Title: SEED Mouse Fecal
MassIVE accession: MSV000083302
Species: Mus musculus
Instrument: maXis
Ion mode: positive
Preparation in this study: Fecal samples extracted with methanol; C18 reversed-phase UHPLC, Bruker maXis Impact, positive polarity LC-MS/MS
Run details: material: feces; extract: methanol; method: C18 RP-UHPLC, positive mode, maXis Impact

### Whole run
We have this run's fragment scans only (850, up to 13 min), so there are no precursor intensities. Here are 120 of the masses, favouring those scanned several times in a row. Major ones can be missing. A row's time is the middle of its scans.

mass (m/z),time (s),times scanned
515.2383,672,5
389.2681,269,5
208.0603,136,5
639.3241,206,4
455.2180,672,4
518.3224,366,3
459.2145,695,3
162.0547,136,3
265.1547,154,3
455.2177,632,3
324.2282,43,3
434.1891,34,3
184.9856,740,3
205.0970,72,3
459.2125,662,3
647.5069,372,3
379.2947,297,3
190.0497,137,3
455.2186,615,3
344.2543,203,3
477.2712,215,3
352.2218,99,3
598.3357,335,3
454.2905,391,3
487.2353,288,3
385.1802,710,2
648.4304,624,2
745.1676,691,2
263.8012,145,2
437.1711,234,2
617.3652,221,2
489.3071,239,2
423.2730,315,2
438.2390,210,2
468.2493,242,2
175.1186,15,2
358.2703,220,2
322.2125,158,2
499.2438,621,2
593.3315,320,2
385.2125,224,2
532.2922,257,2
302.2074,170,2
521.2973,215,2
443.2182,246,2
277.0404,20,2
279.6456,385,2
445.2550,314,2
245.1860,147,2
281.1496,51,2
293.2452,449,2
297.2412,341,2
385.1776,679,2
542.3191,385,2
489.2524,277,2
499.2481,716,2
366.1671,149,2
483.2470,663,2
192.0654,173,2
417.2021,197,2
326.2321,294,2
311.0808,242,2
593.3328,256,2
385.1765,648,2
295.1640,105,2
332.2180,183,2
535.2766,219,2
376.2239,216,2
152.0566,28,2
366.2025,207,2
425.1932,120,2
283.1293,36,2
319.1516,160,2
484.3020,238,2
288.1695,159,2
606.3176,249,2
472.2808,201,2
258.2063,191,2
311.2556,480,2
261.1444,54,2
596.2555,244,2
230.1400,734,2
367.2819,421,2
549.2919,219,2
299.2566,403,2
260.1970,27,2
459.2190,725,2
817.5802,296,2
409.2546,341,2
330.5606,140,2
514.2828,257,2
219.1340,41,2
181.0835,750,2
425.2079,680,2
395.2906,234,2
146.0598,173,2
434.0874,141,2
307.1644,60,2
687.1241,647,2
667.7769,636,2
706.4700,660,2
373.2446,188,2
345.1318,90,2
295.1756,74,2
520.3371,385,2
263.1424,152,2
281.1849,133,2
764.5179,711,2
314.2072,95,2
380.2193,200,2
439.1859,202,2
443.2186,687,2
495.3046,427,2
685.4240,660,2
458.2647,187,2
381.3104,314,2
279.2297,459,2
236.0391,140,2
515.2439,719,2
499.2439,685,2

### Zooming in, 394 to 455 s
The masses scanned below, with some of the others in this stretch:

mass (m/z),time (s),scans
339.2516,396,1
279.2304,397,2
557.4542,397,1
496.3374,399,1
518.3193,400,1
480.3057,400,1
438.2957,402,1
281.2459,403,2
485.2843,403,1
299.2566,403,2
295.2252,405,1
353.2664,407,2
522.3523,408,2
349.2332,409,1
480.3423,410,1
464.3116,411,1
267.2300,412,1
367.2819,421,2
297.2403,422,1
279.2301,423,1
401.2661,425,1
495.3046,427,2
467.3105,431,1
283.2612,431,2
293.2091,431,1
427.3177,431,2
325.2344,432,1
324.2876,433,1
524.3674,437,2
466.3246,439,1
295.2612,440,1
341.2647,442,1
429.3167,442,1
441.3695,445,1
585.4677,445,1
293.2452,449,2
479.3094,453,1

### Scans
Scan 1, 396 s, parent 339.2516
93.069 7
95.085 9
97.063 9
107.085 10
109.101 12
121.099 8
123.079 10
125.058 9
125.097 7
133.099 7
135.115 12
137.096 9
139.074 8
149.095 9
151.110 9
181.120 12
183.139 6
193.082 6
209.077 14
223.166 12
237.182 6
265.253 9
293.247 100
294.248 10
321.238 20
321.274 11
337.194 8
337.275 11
C20H35O4+; most likely C20H34O4 as [M+H]+. No structure assigned. Estimated probability 0.86.
Peak assignments:
- 321.238 C20H33O3+ loss of H2O
- 293.247 C19H33O2+ loss of CH2O2
- 265.253 C18H33O+ loss of C2H2O3
- 237.182 C15H25O2+ loss of C5H10O2
- 183.139 C11H19O2+ loss of C9H16O2
- 151.110 C10H15O+ loss of C10H20O3
- 149.095 C10H13O+ loss of C10H22O3
- 139.074 C8H11O2+
- 137.096 C9H13O+
- 135.115 C10H15+
- 125.097 C8H13O+
- 125.058 C7H9O2+
- 123.079 C8H11O+
- 109.101 C8H13+
- 107.085 C8H11+
- 97.063 C6H9O+
- 95.085 C7H11+
- 93.069 C7H9+

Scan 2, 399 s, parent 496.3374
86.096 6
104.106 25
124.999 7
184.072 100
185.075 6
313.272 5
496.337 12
Lipid: LPC 16:0 (C24H50NO7P, [M+H]+). The spectrum gives chain length, not branching or attachment site.
Peak assignments:
- 496.337 C24H51NO7P+ (precursor)
- 313.272 C19H37O3+ loss of C5H14NO4P
- 184.072 C5H15NO4P+
- 124.999 C2H6O4P+
- 104.106 C5H14NO+
- 86.096 C5H12N+

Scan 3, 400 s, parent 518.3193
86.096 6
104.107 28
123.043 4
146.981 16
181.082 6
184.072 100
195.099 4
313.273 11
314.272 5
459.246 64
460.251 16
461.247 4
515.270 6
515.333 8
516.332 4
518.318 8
Comes out with scan 2, and together they fit one molecule, C24H50NO7P, as [M+H]+ there and [M+Na]+ here. The ion is then C24H50NNaO7P+.
Peak assignments:
- 518.318 C24H50NNaO7P+ (precursor)
- 459.246 C21H41NaO7P+ loss of C3H9N
- 313.273 C19H37O3+
- 181.082 C8H14NaO3+
- 146.981 C2H5NaO4P+
- 123.043 C7H7O2+
- 104.107 C5H14NO+
- 86.096 C5H12N+

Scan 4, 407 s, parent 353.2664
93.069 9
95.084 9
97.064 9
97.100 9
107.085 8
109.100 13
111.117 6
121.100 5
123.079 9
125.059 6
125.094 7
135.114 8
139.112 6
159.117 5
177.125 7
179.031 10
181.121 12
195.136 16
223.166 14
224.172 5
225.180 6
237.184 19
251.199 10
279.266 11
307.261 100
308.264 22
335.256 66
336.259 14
C21H37O4+; most likely C21H36O4 as [M+H]+. No structure assigned. Estimated probability 0.96.
Peak assignments:
- 335.256 C21H35O3+ loss of H2O
- 307.261 C20H35O2+ loss of CH2O2
- 279.266 C19H35O+ loss of C2H2O3
- 251.199 C16H27O2+ loss of C5H10O2
- 237.184 C15H25O2+ loss of C6H12O2
- 223.166 C14H23O2+ loss of C7H14O2
- 195.136 C12H19O2+ loss of C9H18O2
- 181.121 C11H17O2+ loss of C10H20O2
- 177.125 C12H17O+ loss of C9H20O3
- 159.117 C12H15+
- 139.112 C9H15O+
- 125.094 C8H13O+
- 125.059 C7H9O2+
- 123.079 C8H11O+
- 121.100 C9H13+
- 111.117 C8H15+
- 109.100 C8H13+
- 107.085 C8H11+
- 97.100 C7H13+
- 97.064 C6H9O+
- 95.084 C7H11+
- 93.069 C7H9+

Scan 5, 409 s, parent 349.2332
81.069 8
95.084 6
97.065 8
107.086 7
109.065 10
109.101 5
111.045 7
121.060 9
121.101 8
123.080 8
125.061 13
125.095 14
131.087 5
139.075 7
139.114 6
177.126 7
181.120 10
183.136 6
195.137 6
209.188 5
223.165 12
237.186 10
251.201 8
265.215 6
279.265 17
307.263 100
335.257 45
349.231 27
Best ion formula, uncertain: C21H33O4+. A better scan would help confirm this. Much of the strong signal is not assigned to this ion.

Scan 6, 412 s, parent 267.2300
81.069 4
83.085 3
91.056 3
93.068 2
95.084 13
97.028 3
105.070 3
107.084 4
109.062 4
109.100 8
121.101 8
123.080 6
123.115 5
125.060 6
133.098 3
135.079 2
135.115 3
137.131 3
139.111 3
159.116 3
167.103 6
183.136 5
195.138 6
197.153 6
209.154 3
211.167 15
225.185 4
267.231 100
Best ion formula, uncertain: C17H31O2+. Possibly formed in the source. Estimated probability 0.50.
Peak assignments:
- 267.231 C17H31O2+ (precursor)
- 225.185 C14H25O2+ loss of C3H6
- 211.167 C13H23O2+ loss of C4H8
- 209.154 C13H21O2+ loss of C4H10
- 197.153 C12H21O2+ loss of C5H10
- 195.138 C12H19O2+ loss of C5H12
- 183.136 C11H19O2+ loss of C6H12
- 139.111 C9H15O+ loss of C8H16O
- 137.131 C10H17+ loss of C7H14O2
- 135.115 C10H15+ loss of C7H16O2
- 135.079 C9H11O+
- 125.060 C7H9O2+ loss of C10H22
- 123.115 C9H15+ loss of C8H16O2
- 123.080 C8H11O+ loss of C9H20O
- 121.101 C9H13+ loss of C8H18O2
- 109.100 C8H13+ loss of C9H18O2
- 107.084 C8H11+ loss of C9H20O2
- 105.070 C8H9+
- 97.028 C5H5O2+ loss of C12H26
- 95.084 C7H11+ loss of C10H20O2
- 83.085 C6H11+ loss of C11H20O2
- 81.069 C6H9+ loss of C11H22O2

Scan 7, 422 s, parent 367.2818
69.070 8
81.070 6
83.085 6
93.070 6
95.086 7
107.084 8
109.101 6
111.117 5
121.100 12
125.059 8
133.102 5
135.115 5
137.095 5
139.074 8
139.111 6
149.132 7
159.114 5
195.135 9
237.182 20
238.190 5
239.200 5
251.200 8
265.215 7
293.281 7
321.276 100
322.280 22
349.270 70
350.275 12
C22H39O4+; most likely C22H38O4 as [M+H]+. No structure assigned. Estimated probability 0.94.
Peak assignments:
- 349.270 C22H37O3+ loss of H2O
- 321.276 C21H37O2+ loss of CH2O2
- 293.281 C20H37O+ loss of C2H2O3
- 265.215 C17H29O2+ loss of C5H10O2
- 251.200 C16H27O2+ loss of C6H12O2
- 239.200 C15H27O2+ loss of C7H12O2
- 237.182 C15H25O2+ loss of C7H14O2
- 149.132 C11H17+
- 139.111 C9H15O+
- 139.074 C8H11O2+
- 137.095 C9H13O+
- 135.115 C10H15+
- 133.102 C10H13+
- 125.059 C7H9O2+
- 121.100 C9H13+
- 111.117 C8H15+
- 109.101 C8H13+
- 107.084 C8H11+
- 95.086 C7H11+
- 93.070 C7H9+
- 83.085 C6H11+
- 81.070 C6H9+
- 69.070 C5H9+

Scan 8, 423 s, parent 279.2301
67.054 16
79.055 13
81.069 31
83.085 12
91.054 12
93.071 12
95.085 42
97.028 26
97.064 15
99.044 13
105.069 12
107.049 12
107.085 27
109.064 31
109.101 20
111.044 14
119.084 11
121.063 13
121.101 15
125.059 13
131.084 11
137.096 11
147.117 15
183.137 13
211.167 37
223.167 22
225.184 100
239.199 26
Best ion formula, uncertain: C18H31O2+. Estimated probability 0.70.
Peak assignments:
- 239.199 C15H27O2+ loss of C3H4
- 225.184 C14H25O2+ loss of C4H6
- 223.167 C14H23O2+ loss of C4H8
- 211.167 C13H23O2+ loss of C5H8
- 183.137 C11H19O2+ loss of C7H12
- 147.117 C11H15+ loss of C7H16O2
- 137.096 C9H13O+ loss of C9H18O
- 131.084 C10H11+
- 125.059 C7H9O2+ loss of C11H22
- 121.101 C9H13+ loss of C9H18O2
- 121.063 C8H9O+ loss of C10H22O
- 119.084 C9H11+ loss of C9H20O2
- 111.044 C6H7O2+ loss of C12H24
- 109.101 C8H13+ loss of C10H18O2
- 109.064 C7H9O+ loss of C11H22O
- 107.085 C8H11+ loss of C10H20O2
- 107.049 C7H7O+ loss of C11H24O
- 105.069 C8H9+ loss of C10H22O2
- 99.044 C5H7O2+ loss of C13H24
- 97.064 C6H9O+ loss of C12H22O
- 97.028 C5H5O2+ loss of C13H26
- 95.085 C7H11+ loss of C11H20O2
- 93.071 C7H9+ loss of C11H22O2
- 91.054 C7H7+ loss of C11H24O2
- 83.085 C6H11+ loss of C12H20O2
- 81.069 C6H9+ loss of C12H22O2
- 79.055 C6H7+
- 67.054 C5H7+

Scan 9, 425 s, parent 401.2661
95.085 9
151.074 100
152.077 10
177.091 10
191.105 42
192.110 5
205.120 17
[M+H]+ of C25H36O4; best candidate, uncertain: 11'-carboxy-gamma-tocotrienol, CC(=CCCC1(C)CCc2cc(O)c(C)c(C)c2O1)CCC=C(C)CCC(=O)O. Estimated probability 0.56. Likely class: Prenol lipids.
Candidates for C25H36O4 [M+H]+, with the chance of each:
- 0.56 11'-carboxy-gamma-tocotrienol, CC(=CCCC1(C)CCc2cc(O)c(C)c(C)c2O1)CCC=C(C)CCC(=O)O
- 0.44 none of these
Peak assignments:
- 205.120 C13H17O2+ loss of C12H20O2
- 191.105 C12H15O2+
- 177.091 C11H13O2+
- 151.074 C9H11O2+
- 95.085 C7H11+

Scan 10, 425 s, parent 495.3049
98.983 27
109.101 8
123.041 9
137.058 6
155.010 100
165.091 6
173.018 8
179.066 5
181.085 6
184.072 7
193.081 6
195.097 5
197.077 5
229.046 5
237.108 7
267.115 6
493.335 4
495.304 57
Tentatively the lipid LPG O-18:2 (C24H47O8P, [M+H]+). Estimated probability 0.55.
Peak assignments:
- 495.304 C24H48O8P+ (precursor)
- 229.046 C6H14O7P+
- 181.085 C10H13O3+
- 165.091 C10H13O2+
- 155.010 C3H8O5P+
- 109.101 C8H13+
- 98.983 H4O4P+

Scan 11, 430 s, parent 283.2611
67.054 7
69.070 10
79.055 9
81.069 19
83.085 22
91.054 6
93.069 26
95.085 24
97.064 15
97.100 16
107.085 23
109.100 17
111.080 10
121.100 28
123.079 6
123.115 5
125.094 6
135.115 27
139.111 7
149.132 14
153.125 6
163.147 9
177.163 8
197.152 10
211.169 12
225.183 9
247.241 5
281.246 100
Best ion formula, uncertain: C18H35O2+. This ion alone may not settle the call. Estimated probability 0.85.
Peak assignments:
- 247.241 C18H31+ loss of 2 H2O
- 225.183 C14H25O2+ loss of C4H10
- 211.169 C13H23O2+ loss of C5H12
- 197.152 C12H21O2+ loss of C6H14
- 149.132 C11H17+
- 139.111 C9H15O+ loss of C9H20O
- 135.115 C10H15+
- 125.094 C8H13O+ loss of C10H22O
- 123.115 C9H15+ loss of C9H20O2
- 123.079 C8H11O+
- 121.100 C9H13+
- 111.080 C7H11O+ loss of C11H24O
- 109.100 C8H13+ loss of C10H22O2
- 107.085 C8H11+
- 97.100 C7H13+ loss of C11H22O2
- 97.064 C6H9O+ loss of C12H26O
- 95.085 C7H11+ loss of C11H24O2
- 93.069 C7H9+
- 91.054 C7H7+
- 83.085 C6H11+
- 81.069 C6H9+
- 79.055 C6H7+
- 69.070 C5H9+
- 67.054 C5H7+

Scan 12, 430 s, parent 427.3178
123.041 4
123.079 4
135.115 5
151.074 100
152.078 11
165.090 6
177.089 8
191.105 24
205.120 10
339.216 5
Best ion formula, uncertain: C28H43O3+. Estimated probability 0.82. Likely class: Prenol lipids.
Candidates for C28H42O3 [M+H]+, with the chance of each:
- 0.30 13'-Hydroxy-gamma-tocotrienol, CC(=CCCC(C)=CCCC(C)=CCCC1(C)CCc2cc(O)c(C)c(C)c2O1)CO
- 0.70 none of these
Peak assignments:
- 205.120 C13H17O2+
- 191.105 C12H15O2+
- 177.089 C11H13O2+
- 165.090 C10H13O2+
- 151.074 C9H11O2+
- 135.115 C10H15+
- 123.079 C8H11O+

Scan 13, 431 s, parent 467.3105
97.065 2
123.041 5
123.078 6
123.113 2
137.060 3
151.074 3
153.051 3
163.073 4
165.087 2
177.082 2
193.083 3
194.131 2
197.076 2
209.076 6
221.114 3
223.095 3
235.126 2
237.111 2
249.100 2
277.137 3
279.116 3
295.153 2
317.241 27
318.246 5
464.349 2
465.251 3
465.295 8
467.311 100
C28H44NaO4+; most likely C28H44O4 as [M+Na]+. No structure assigned. This ion alone may not settle the call. Estimated probability 0.72.
Peak assignments:
- 467.311 C28H44NaO4+ (precursor)
- 317.241 C19H34NaO2+ loss of C9H10O2
- 221.114 C11H18NaO3+
- 209.076 C9H14NaO4+
- 197.076 C8H14NaO4+
- 193.083 C9H14NaO3+
- 165.087 C8H14NaO2+
- 163.073 C8H12NaO2+
- 153.051 C6H10NaO3+
- 137.060 C8H9O2+
- 123.078 C6H12NaO+
- 123.041 C5H8NaO2+
- 97.065 C6H9O+

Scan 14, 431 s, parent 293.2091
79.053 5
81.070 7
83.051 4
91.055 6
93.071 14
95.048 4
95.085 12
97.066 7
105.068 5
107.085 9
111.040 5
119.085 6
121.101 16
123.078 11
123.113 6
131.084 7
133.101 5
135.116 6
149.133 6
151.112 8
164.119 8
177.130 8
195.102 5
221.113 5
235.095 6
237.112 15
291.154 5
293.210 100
Best ion formula, uncertain: C18H29O3+. Estimated probability 0.82.
Peak assignments:
- 293.210 C18H29O3+ (precursor)
- 195.102 C11H15O3+ loss of C7H14
- 151.112 C10H15O+ loss of C8H14O2
- 149.133 C11H17+ loss of C7H12O3
- 135.116 C10H15+ loss of C8H14O3
- 133.101 C10H13+ loss of C8H16O3
- 131.084 C10H11+ loss of C8H18O3
- 123.078 C8H11O+ loss of C10H18O2
- 121.101 C9H13+ loss of C9H16O3
- 119.085 C9H11+ loss of C9H18O3
- 107.085 C8H11+ loss of C10H18O3
- 97.066 C6H9O+ loss of C12H20O2
- 95.085 C7H11+ loss of C11H18O3
- 95.048 C6H7O+ loss of C12H22O2
- 93.071 C7H9+
- 91.055 C7H7+
- 81.070 C6H9+
- 79.053 C6H7+

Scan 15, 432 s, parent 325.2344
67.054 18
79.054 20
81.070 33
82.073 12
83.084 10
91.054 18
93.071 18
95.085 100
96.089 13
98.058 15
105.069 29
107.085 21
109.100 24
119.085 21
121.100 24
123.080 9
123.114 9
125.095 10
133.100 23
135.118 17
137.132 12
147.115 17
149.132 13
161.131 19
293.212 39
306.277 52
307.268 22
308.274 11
C19H33O4+; most likely C19H32O4 as [M+H]+. No structure assigned. Estimated probability 0.75.
Peak assignments:
- 293.212 C18H29O3+ loss of CH4O
- 161.131 C12H17+ loss of C7H16O4
- 149.132 C11H17+ loss of C8H16O4
- 147.115 C11H15+ loss of C8H18O4
- 137.132 C10H17+ loss of C9H16O4
- 133.100 C10H13+ loss of C9H20O4
- 125.095 C8H13O+
- 123.080 C8H11O+
- 121.100 C9H13+
- 119.085 C9H11+
- 109.100 C8H13+
- 107.085 C8H11+
- 105.069 C8H9+
- 95.085 C7H11+
- 93.071 C7H9+
- 91.054 C7H7+
- 83.084 C6H11+
- 81.070 C6H9+
- 79.054 C6H7+
- 67.054 C5H7+

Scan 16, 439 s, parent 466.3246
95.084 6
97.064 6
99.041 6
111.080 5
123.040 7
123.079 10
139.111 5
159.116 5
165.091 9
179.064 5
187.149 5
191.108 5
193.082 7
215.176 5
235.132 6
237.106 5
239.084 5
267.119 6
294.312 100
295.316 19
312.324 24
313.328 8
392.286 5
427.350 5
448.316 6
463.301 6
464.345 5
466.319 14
Tentatively the lipid LPE O-18:1 (C23H48NO6P, [M+H]+). A better scan would help confirm this. Estimated probability 0.65.
Peak assignments:
- 448.316 C23H47NO5P+ loss of H2O
- 312.324 C20H42NO+ loss of C3H7O5P
- 294.312 C20H40N+ loss of C3H9O6P
- 235.132 C14H19O3+
- 187.149 C14H19+
- 165.091 C10H13O2+
- 159.116 C12H15+
- 139.111 C9H15O+
- 123.079 C8H11O+
- 111.080 C7H11O+
- 97.064 C6H9O+
- 95.084 C7H11+

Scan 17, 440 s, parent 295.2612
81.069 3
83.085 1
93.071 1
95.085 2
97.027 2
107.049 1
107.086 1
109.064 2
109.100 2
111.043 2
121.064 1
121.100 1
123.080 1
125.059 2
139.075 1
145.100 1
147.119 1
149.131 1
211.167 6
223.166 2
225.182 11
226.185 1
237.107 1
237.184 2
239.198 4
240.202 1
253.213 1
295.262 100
Best ion formula, uncertain: C19H35O2+. Estimated probability 0.73.
Peak assignments:
- 295.262 C19H35O2+ (precursor)
- 253.213 C16H29O2+ loss of C3H6
- 239.198 C15H27O2+ loss of C4H8
- 237.184 C15H25O2+ loss of C4H10
- 225.182 C14H25O2+ loss of C5H10
- 211.167 C13H23O2+ loss of C6H12
- 149.131 C11H17+ loss of C8H18O2
- 145.100 C11H13+
- 139.075 C8H11O2+ loss of C11H24
- 125.059 C7H9O2+ loss of C12H26
- 123.080 C8H11O+ loss of C11H24O
- 121.100 C9H13+ loss of C10H22O2
- 121.064 C8H9O+
- 111.043 C6H7O2+ loss of C13H28
- 109.100 C8H13+ loss of C11H22O2
- 109.064 C7H9O+ loss of C12H26O
- 107.086 C8H11+ loss of C11H24O2
- 107.049 C7H7O+
- 97.027 C5H5O2+ loss of C14H30
- 95.085 C7H11+
- 93.071 C7H9+
- 83.085 C6H11+
- 81.069 C6H9+

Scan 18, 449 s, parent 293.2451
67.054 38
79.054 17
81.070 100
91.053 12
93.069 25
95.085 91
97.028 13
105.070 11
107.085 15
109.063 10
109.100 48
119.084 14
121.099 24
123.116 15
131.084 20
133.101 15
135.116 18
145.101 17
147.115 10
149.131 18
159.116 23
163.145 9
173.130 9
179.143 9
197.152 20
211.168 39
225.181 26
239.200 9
Ion formula C19H33O2+; adduct and structure open. Estimated probability 1.00.
Peak assignments:
- 239.200 C15H27O2+ loss of C4H6
- 211.168 C13H23O2+ loss of C6H10
- 197.152 C12H21O2+ loss of C7H12
- 179.143 C12H19O+ loss of C7H14O
- 159.116 C12H15+
- 149.131 C11H17+ loss of C8H16O2
- 147.115 C11H15+ loss of C8H18O2
- 145.101 C11H13+
- 135.116 C10H15+ loss of C9H18O2
- 133.101 C10H13+ loss of C9H20O2
- 131.084 C10H11+
- 123.116 C9H15+ loss of C10H18O2
- 119.084 C9H11+ loss of C10H22O2
- 109.100 C8H13+ loss of C11H20O2
- 109.063 C7H9O+ loss of C12H24O
- 107.085 C8H11+ loss of C11H22O2
- 105.070 C8H9+ loss of C11H24O2
- 97.028 C5H5O2+ loss of C14H28
- 95.085 C7H11+ loss of C12H22O2
- 93.069 C7H9+
- 91.053 C7H7+
- 81.070 C6H9+
- 79.054 C6H7+
- 67.054 C5H7+

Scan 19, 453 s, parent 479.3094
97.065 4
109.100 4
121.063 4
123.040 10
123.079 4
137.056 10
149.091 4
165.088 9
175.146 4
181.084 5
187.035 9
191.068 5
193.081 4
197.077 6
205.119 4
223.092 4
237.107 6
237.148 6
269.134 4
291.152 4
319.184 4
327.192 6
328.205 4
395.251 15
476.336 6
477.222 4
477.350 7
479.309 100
Small ions: 149.091 C5H13N2O3+. Ranked ion formulas (unconfirmed): C26H43N2O6+, score 0.15.

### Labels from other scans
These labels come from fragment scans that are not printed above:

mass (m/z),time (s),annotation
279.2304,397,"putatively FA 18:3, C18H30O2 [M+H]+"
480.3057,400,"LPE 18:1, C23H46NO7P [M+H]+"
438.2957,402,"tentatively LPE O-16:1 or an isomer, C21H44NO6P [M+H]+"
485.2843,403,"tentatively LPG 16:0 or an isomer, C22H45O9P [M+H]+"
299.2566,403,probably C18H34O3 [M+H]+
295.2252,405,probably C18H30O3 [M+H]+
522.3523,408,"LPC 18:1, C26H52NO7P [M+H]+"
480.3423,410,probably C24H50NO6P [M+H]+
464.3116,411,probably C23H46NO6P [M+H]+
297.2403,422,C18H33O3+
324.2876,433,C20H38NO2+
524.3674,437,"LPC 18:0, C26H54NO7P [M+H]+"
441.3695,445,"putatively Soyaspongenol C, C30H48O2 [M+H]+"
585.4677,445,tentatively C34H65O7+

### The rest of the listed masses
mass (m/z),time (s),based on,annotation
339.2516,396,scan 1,probably C20H34O4 [M+H]+
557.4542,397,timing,probably [2M+H]+ of the molecule that gives 279.2304 (putatively FA 18:3)
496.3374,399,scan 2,"LPC 16:0, C24H50NO7P [M+H]+"
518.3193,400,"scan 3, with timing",probably [M+Na]+ of the molecule that gives 496.3374 (LPC 16:0)
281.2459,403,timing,probably [M+H-H2O]+ of the molecule that gives 299.2566 (C18H34O3)
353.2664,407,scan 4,probably C21H36O4 [M+H]+
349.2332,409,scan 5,tentatively C21H33O4+ (the spectrum may be mixed)
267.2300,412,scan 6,tentatively C17H31O2+
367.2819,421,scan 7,probably C22H38O4 [M+H]+
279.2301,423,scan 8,tentatively C18H31O2+
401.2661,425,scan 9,"tentatively 11'-carboxy-gamma-tocotrienol, C25H36O4 [M+H]+"
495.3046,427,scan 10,"tentatively LPG O-18:2, C24H47O8P [M+H]+"
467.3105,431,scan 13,probably C28H44O4 [M+Na]+
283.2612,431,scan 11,tentatively C18H35O2+
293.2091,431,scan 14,tentatively C18H29O3+
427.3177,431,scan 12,tentatively C28H43O3+
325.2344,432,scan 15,probably C19H32O4 [M+H]+
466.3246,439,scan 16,"tentatively LPE O-18:1, C23H48NO6P [M+H]+"
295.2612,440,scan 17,tentatively C19H35O2+
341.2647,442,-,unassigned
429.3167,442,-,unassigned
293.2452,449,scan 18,C19H33O2+
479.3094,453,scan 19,unassigned

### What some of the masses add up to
- At 397 s, 2 masses probably come from one molecule, putatively FA 18:3 (C18H30O2): 279.2304 [M+H]+ and 557.4542 [2M+H]+.
- At 399 s, 2 masses probably come from one molecule, LPC 16:0 (C24H50NO7P): 496.3374 [M+H]+ and 518.3193 [M+Na]+.
- At 403 s, 2 masses probably come from one molecule, C18H34O3: 299.2566 [M+H]+ and 281.2459 [M+H-H2O]+.